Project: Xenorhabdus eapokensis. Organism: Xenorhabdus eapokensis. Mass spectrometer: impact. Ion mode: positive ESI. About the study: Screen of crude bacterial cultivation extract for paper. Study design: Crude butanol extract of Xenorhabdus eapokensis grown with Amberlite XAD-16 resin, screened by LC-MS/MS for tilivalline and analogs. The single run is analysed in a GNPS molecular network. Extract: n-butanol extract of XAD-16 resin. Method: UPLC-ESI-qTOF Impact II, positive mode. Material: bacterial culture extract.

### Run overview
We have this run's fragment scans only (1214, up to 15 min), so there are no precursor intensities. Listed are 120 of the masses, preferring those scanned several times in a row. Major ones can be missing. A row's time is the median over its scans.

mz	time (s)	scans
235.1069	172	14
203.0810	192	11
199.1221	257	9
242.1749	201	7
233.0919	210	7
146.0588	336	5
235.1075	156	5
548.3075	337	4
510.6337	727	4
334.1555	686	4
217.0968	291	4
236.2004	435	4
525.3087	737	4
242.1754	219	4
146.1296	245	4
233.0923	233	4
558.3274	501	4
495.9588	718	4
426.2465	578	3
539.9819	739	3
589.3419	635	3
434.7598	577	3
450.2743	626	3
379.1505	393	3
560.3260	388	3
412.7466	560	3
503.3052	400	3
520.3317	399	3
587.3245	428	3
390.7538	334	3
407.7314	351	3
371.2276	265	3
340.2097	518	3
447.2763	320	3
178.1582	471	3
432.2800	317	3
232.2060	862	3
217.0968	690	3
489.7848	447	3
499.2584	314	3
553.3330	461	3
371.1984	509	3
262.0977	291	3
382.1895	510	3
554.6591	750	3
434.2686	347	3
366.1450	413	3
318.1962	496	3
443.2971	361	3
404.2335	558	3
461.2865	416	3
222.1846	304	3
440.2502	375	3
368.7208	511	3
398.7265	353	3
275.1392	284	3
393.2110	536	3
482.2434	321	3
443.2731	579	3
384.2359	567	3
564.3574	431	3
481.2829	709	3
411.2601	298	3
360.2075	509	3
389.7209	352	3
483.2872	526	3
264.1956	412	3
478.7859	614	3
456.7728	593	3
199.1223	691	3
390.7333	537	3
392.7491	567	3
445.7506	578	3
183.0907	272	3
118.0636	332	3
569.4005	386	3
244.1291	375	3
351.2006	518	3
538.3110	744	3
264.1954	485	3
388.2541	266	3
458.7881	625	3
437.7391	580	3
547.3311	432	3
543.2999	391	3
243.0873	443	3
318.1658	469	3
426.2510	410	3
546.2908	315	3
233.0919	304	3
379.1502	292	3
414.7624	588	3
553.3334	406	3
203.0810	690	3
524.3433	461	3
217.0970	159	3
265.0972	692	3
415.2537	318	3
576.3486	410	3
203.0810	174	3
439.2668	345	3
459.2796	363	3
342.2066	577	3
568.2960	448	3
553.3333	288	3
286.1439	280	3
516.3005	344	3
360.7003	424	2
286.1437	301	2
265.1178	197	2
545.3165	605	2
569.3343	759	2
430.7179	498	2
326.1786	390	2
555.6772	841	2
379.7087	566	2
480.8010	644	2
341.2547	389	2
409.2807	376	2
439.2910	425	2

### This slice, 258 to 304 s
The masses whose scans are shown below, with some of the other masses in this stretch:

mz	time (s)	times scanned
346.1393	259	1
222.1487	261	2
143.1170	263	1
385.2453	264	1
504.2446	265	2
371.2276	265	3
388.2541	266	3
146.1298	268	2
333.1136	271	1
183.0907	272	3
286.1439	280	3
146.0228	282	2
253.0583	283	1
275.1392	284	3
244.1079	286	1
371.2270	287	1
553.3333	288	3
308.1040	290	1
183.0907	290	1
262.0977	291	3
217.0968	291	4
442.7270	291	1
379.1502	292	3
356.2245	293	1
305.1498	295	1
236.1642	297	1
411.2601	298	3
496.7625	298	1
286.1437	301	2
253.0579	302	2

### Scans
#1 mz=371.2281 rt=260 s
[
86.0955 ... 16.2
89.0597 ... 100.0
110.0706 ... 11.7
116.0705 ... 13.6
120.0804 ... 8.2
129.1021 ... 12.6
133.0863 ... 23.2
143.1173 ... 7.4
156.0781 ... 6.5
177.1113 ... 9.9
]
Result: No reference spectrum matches. No confident formula. By mass alone: 116.0705 C5H10NO2+, 89.0597 C4H9O2+, 86.0955 C5H12N+. Commonly read as 89.0597 (polyethylene glycol unit), 86.0955 (leucine or isoleucine immonium), though other structures fit.

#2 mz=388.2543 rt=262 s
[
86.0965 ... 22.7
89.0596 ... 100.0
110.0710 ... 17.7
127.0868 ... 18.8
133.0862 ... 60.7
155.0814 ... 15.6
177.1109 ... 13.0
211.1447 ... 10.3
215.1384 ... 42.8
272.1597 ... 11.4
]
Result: The ion is C16H38NO9+. Confidence 0.98. Class: Organooxygen compounds. A better scan would help confirm this.

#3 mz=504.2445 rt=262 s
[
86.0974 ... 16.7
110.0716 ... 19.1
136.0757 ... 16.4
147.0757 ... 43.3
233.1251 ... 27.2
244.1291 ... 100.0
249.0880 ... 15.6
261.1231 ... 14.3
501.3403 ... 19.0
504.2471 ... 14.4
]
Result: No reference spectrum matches. No confident formula. By mass alone: 86.0974 C5H12N+. Commonly read as 86.0974 (leucine or isoleucine immonium), though other structures fit.

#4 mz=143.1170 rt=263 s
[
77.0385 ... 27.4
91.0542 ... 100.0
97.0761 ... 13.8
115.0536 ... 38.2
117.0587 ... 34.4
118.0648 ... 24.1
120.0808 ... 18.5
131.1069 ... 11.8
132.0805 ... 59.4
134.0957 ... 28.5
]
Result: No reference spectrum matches. No confident formula. Mass differences fit C2H6O to 97.0761. By mass alone: 97.0761 C5H9N2+.

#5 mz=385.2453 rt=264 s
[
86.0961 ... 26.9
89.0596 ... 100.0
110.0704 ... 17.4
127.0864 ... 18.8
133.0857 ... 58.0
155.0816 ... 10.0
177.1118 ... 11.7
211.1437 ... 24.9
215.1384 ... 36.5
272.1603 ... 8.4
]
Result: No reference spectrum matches. No confident formula. By mass alone: 89.0596 C4H9O2+, 86.0961 C5H12N+. Commonly read as 89.0596 (polyethylene glycol unit), 86.0961 (leucine or isoleucine immonium), though other structures fit.

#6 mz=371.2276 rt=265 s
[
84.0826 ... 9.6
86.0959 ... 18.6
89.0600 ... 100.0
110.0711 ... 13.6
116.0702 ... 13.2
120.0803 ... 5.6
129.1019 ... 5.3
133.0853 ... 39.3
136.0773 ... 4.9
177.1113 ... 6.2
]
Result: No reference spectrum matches. No confident formula. By mass alone: 116.0702 C5H10NO2+, 89.0600 C4H9O2+, 86.0959 C5H12N+. Commonly read as 89.0600 (polyethylene glycol unit), 86.0959 (leucine or isoleucine immonium), though other structures fit.

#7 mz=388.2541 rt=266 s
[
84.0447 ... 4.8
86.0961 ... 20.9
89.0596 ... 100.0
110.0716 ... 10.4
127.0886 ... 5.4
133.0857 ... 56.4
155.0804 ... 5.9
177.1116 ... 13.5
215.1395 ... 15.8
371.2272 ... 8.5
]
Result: The ion is C16H38NO9+. Confidence 1.00. Class: Organooxygen compounds.

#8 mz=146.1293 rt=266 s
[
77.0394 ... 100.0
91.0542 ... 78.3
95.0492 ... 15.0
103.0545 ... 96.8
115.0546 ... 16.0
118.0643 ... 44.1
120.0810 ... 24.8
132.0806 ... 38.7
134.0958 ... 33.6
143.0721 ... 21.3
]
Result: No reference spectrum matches. No confident formula.

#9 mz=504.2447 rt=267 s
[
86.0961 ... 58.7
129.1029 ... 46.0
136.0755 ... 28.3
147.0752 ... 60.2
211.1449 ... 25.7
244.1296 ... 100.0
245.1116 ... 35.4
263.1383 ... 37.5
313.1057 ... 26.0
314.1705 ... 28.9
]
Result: Best ion formula, uncertain: C24H34N5O7+. This spectrum alone may not be enough to confirm it. Confidence 0.54.

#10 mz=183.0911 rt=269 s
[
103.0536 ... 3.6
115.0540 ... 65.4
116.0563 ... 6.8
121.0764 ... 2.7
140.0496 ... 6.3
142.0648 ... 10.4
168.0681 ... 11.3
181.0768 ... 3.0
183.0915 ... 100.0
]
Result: Neutral formula C12H10N2 ([M+H]+); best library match Harman, SMILES Cc1nccc2c1[nH]c1ccccc12.

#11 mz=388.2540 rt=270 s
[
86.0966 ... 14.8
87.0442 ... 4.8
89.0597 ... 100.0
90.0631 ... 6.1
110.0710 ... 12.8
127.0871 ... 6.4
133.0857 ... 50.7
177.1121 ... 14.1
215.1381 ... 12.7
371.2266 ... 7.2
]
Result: [M+NH4]+ of C16H34O9, probably Octaethylene glycol, OCCOCCOCCOCCOCCOCCOCCOCCO. Confidence 0.85. Class: Organooxygen compounds. A better scan would help confirm this.
Structure candidates for C16H34O9 [M+NH4]+, most likely first: Octaethylene glycol, OCCOCCOCCOCCOCCOCCOCCOCCO 85%; something else 15%

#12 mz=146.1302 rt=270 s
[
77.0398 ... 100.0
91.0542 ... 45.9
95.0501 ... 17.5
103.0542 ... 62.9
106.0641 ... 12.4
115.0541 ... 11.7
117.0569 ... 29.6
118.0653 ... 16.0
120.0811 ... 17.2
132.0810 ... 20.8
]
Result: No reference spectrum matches. No confident formula.

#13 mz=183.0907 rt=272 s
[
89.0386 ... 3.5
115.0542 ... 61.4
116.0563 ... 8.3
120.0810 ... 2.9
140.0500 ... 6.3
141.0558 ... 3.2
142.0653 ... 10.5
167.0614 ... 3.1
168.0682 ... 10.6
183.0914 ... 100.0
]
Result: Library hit: Harman; C12H10N2; [M+H]+; Cc1nccc2c1[nH]c1ccccc12. Class: Alkaloids and derivatives / Harmala alkaloids.

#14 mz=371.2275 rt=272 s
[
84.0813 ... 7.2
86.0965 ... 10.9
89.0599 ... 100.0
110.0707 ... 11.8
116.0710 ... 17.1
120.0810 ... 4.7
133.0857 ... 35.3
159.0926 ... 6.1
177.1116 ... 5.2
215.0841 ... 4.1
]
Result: Elutes with scan 11, and the two masses fit one molecule, C16H34O9, as [M+NH4]+ there and [M+H]+ here. Going by this scan only: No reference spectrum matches. Ranked ion formulas (unconfirmed): C17H31N4O5+, score 0.08. By mass alone: 116.0710 C5H10NO2+, 89.0599 C4H9O2+, 86.0965 C5H12N+, 84.0813 C5H10N+. Commonly read as 89.0599 (polyethylene glycol unit), though other structures fit.

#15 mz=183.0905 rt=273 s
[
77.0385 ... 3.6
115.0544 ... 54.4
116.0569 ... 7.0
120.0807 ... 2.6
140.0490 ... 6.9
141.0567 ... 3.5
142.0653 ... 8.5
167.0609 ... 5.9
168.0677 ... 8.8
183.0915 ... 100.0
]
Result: C12H10N2, seen as [M+H]+. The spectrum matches Harman, Cc1nccc2c1[nH]c1ccccc12 (MSI level 2). Compound class: Alkaloids and derivatives > Harmala alkaloids.

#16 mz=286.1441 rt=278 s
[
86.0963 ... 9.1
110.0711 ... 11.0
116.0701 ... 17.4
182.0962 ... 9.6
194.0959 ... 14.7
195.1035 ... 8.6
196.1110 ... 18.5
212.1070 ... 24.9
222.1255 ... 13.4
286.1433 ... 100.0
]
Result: C17H20NO3+; most likely C17H19NO3 as [M+H]+. No structure assigned. Confidence 0.81.

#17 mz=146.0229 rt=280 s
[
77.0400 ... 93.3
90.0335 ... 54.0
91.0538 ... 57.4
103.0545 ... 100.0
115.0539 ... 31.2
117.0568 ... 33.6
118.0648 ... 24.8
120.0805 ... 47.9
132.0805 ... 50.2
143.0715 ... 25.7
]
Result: Best ion formula, uncertain: C8H4NO2+. Some main peaks are unassigned, so the spectrum may be mixed.

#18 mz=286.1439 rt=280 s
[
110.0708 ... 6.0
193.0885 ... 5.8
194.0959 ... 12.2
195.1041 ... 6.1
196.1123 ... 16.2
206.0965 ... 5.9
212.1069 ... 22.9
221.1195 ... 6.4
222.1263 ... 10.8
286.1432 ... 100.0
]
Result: C17H20NO3+; most likely C17H19NO3 as [M+H]+. No structure assigned. Confidence 0.84.

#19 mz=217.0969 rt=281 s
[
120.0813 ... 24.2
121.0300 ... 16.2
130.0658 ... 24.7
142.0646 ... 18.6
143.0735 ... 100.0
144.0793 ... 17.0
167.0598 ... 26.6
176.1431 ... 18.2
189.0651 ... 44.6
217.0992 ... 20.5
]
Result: Best ion formula, uncertain: C12H13N2O2+. Confidence 0.68.

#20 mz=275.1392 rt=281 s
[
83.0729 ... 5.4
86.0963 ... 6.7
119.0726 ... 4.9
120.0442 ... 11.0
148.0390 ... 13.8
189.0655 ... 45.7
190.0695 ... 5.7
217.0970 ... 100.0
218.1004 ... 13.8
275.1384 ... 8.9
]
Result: Best ion formula, uncertain: C15H19N2O3+. Confidence 0.63.

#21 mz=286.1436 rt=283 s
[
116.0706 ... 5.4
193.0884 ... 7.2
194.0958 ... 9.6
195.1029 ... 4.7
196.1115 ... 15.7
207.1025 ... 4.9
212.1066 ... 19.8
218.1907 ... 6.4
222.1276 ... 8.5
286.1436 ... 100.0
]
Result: C17H20NO3+; most likely C17H19NO3 as [M+H]+. No structure assigned. Confidence 0.85.

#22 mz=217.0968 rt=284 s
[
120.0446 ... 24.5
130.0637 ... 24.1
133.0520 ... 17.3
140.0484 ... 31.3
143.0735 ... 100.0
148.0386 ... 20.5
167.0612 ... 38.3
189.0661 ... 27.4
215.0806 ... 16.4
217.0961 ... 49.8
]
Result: C12H13N2O2+; most likely C12H12N2O2 as [M+H]+. No structure assigned. Confidence 0.71.

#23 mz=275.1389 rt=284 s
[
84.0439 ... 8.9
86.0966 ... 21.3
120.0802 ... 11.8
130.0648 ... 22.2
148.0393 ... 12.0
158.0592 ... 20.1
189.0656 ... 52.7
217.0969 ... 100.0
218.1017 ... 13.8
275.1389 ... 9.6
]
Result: Best ion formula, uncertain: C15H19N2O3+. Confidence 0.63.

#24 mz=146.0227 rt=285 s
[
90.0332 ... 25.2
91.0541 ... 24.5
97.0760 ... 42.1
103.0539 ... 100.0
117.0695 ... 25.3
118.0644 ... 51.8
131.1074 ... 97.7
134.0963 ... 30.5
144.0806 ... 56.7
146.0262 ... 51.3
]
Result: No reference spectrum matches. No confident formula.

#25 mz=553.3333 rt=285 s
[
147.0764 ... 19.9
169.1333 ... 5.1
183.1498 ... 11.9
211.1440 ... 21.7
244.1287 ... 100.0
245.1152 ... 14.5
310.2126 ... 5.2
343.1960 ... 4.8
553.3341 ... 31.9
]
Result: Tentatively CC(C)CC(N)C(=O)N1CCCC1C(=O)NC(C(=O)N1CCCC1C(=O)NC(CCC(N)=O)C(=O)O)C(C)C or a related isomer (C26H44N6O7, [M+H]+). Confidence 0.52.

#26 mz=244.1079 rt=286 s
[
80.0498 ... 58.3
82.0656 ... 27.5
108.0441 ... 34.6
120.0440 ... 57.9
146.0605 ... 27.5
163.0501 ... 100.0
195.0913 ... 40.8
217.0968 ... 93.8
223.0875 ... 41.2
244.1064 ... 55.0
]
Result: C13H14N3O2+ fits the precursor's mass; [M+H]+ of C13H13N3O2. Structure not assigned.

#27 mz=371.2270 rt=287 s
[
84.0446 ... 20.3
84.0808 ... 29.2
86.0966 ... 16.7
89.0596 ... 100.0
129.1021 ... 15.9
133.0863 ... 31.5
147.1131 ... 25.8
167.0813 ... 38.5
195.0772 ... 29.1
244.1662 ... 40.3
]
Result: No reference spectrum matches. No confident formula. By mass alone: 89.0596 C4H9O2+, 86.0966 C5H12N+, 84.0808 C5H10N+, 84.0446 C4H6NO+. Commonly read as 89.0596 (polyethylene glycol unit), 86.0966 (leucine or isoleucine immonium), 84.0808 (lysine or pipecolate immonium), though other structures fit.

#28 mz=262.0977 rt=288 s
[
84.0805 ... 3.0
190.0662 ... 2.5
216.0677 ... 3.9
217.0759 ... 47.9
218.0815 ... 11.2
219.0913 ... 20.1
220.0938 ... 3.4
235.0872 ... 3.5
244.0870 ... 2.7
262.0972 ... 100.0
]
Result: [M+H]+ of C16H11N3O; best candidate, uncertain: 10H-indolo[3,2-b]quinoline-11-carboxamide, NC(=O)c1c2ccccc2nc2c1[nH]c1ccccc12. Confidence 0.60.
Structure candidates for C16H11N3O [M+H]+, most likely first: 10H-indolo[3,2-b]quinoline-11-carboxamide, NC(=O)c1c2ccccc2nc2c1[nH]c1ccccc12 60%; something else 40%

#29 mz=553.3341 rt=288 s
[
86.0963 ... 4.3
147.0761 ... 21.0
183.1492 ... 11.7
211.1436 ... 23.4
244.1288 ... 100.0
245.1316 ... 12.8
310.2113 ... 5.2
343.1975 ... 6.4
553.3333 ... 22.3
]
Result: Tentatively CC(C)CC(N)C(=O)N1CCCC1C(=O)NC(C(=O)N1CCCC1C(=O)NC(CCC(N)=O)C(=O)O)C(C)C or a related isomer (C26H44N6O7, [M+H]+). Confidence 0.53.

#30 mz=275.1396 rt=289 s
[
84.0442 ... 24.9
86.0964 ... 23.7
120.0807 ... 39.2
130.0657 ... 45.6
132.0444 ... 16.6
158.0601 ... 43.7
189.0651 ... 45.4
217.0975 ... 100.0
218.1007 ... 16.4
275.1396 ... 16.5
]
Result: Best ion formula, uncertain: C15H19N2O3+. Confidence 0.63.

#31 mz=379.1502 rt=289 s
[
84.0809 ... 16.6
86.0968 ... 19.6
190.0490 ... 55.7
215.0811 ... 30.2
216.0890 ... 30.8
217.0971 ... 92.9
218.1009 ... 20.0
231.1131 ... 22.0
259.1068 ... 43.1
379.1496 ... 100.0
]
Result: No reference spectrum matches. Ranked ion formulas (unconfirmed): C18H23N2O7+, score 0.37; C15H27N2O7S+, score 0.19. Mass differences fit C6H10O5 to 217.0971. By mass alone: 86.0968 C5H12N+, 84.0809 C5H10N+. Commonly read as 86.0968 (leucine or isoleucine immonium), 84.0809 (lysine or pipecolate immonium), though other structures fit.

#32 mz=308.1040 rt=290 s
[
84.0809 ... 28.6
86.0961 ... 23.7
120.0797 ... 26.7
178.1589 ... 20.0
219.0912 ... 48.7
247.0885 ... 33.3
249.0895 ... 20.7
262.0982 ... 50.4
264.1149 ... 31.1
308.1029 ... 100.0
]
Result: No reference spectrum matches. Ranked ion formulas (unconfirmed): C15H19NO4P+, score 0.69; C17H14N3O3+, score 0.28. Top candidate: [M+H]+ of C15H18NO4P. Mass differences fit CO2 to 264.1149, CH2O2 to 262.0982. By mass alone: 86.0961 C5H12N+, 84.0809 C5H10N+. Commonly read as 86.0961 (leucine or isoleucine immonium), 84.0809 (lysine or pipecolate immonium), though other structures fit.

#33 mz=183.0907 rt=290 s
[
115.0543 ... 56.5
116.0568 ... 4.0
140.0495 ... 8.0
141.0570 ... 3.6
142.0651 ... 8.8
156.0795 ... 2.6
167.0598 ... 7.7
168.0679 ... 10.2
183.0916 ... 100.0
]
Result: [M+H]+, C12H10N2, c1cccc2c1[nH]c1c(C)nccc12, Harman [level 2]. (Harmala alkaloids)

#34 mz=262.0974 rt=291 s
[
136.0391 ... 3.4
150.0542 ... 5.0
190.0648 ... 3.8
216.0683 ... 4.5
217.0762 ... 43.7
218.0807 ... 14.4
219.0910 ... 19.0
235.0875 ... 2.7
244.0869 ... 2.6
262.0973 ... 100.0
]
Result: C16H12N3O+; most likely C16H11N3O as [M+H]+. No structure assigned. Confidence 0.93.
Structure candidates for C16H11N3O [M+H]+, most likely first: 10H-indolo[3,2-b]quinoline-11-carboxamide, NC(=O)c1c2ccccc2nc2c1[nH]c1ccccc12 25%; something else 75%

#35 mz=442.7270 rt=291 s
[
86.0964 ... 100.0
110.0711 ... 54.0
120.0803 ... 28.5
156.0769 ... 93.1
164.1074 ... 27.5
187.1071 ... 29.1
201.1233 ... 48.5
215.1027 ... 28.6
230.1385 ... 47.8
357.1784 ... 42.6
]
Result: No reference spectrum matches. No confident formula. By mass alone: 86.0964 C5H12N+. Commonly read as 86.0964 (leucine or isoleucine immonium), though other structures fit.

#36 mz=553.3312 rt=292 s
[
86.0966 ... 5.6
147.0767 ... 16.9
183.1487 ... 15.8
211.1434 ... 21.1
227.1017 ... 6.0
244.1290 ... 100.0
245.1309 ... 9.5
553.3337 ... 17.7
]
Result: Tentatively CC(C)CC(N)C(=O)N1CCCC1C(=O)NC(C(=O)N1CCCC1C(=O)NC(CCC(N)=O)C(=O)O)C(C)C or a related isomer (C26H44N6O7, [M+H]+). Confidence 0.54.

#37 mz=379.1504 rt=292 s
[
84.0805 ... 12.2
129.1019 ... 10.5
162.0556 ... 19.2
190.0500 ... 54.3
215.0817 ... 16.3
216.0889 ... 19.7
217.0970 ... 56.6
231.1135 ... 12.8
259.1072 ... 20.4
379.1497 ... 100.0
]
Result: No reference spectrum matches. Ranked ion formulas (unconfirmed): C18H23N2O7+, score 0.34. Mass differences fit C6H10O5 to 217.0970. By mass alone: 84.0805 C5H10N+. Commonly read as 84.0805 (lysine or pipecolate immonium), though other structures fit.

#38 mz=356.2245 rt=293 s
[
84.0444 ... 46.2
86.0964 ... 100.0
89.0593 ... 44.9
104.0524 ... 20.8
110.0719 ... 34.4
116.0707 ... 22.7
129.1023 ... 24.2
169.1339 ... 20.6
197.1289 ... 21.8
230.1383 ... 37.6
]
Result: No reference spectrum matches. No confident formula. By mass alone: 116.0707 C5H10NO2+, 89.0593 C4H9O2+, 86.0964 C5H12N+. Commonly read as 89.0593 (polyethylene glycol unit), 86.0964 (leucine or isoleucine immonium), though other structures fit.

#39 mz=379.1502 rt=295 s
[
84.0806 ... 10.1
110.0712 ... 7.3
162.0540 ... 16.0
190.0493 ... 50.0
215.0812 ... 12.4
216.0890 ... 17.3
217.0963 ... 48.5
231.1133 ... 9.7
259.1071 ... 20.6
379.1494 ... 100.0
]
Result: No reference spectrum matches. Ranked ion formulas (unconfirmed): C18H23N2O7+, score 0.36; C19H27N2O2S2+, score 0.09. Mass differences fit C6H10O5 to 217.0963. By mass alone: 84.0806 C5H10N+. Commonly read as 84.0806 (lysine or pipecolate immonium), though other structures fit.

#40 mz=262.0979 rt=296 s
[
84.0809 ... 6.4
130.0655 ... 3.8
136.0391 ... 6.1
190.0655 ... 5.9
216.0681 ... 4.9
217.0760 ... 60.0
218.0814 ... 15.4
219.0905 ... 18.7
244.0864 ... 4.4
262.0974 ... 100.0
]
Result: [M+H]+ of C16H11N3O; best candidate, uncertain: 10H-indolo[3,2-b]quinoline-11-carboxamide, NC(=O)c1c2ccccc2nc2c1[nH]c1ccccc12. Confidence 0.57.
Structure candidates for C16H11N3O [M+H]+, most likely first: 10H-indolo[3,2-b]quinoline-11-carboxamide, NC(=O)c1c2ccccc2nc2c1[nH]c1ccccc12 57%; something else 43%

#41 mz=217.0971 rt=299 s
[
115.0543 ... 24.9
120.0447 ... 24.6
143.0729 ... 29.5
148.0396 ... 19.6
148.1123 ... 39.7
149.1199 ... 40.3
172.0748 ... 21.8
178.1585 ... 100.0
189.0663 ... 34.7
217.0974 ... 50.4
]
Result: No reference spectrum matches. No confident formula. Mass differences fit C2H4 to 189.0663, CH3NO to 172.0748. By mass alone: 148.1123 C10H14N+, 115.0543 C9H7+.

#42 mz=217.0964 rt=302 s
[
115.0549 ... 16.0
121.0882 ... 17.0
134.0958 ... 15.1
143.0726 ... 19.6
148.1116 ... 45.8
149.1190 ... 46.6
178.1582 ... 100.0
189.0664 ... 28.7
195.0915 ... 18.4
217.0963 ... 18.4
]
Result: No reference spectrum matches. No confident formula. Mass differences fit C2H4 to 189.0664. By mass alone: 115.0549 C9H7+.

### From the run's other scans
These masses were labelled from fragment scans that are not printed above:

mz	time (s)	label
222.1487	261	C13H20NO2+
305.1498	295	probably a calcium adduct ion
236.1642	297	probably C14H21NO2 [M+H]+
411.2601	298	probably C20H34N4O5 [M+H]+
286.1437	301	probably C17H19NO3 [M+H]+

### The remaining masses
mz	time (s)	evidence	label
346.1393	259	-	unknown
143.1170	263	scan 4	unknown
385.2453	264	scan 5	unknown
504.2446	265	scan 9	tentatively C24H34N5O7+
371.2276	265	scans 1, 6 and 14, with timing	probably [M+H]+ of the molecule that gives 388.2541 (likely Octaethylene glycol), usually a lab contaminant
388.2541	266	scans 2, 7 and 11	likely Octaethylene glycol, C16H34O9 [M+NH4]+, usually a lab contaminant
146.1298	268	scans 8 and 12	unknown
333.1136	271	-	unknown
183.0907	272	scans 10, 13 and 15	putatively Harman, C12H10N2 [M+H]+
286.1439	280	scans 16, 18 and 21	probably C17H19NO3 [M+H]+
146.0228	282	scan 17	tentatively C8H4NO2+ (the spectrum may be mixed)
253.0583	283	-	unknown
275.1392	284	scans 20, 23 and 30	tentatively C15H19N2O3+
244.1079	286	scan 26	probably C13H13N3O2 [M+H]+
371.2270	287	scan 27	unknown
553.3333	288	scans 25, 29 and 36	tentatively CC(C)CC(N)C(=O)N1CCCC1C(=O)NC(C(=O)N1CCCC1C(=O)NC(CCC(N)=O)C(=O)O)C(C)C or an isomer, C26H44N6O7 [M+H]+
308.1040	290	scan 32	unknown
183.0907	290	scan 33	putatively Harman, C12H10N2 [M+H]+
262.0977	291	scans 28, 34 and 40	tentatively 10H-indolo[3,2-b]quinoline-11-carboxamide, C16H11N3O [M+H]+
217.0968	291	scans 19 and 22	probably C12H12N2O2 [M+H]+
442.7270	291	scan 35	unknown
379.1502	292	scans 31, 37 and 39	unknown
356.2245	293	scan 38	unknown
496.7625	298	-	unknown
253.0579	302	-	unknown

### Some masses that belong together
- At 266 s, 2 masses probably come from one molecule, likely Octaethylene glycol (C16H34O9), usually a lab contaminant: 388.2541 [M+NH4]+ and 371.2276 [M+H]+.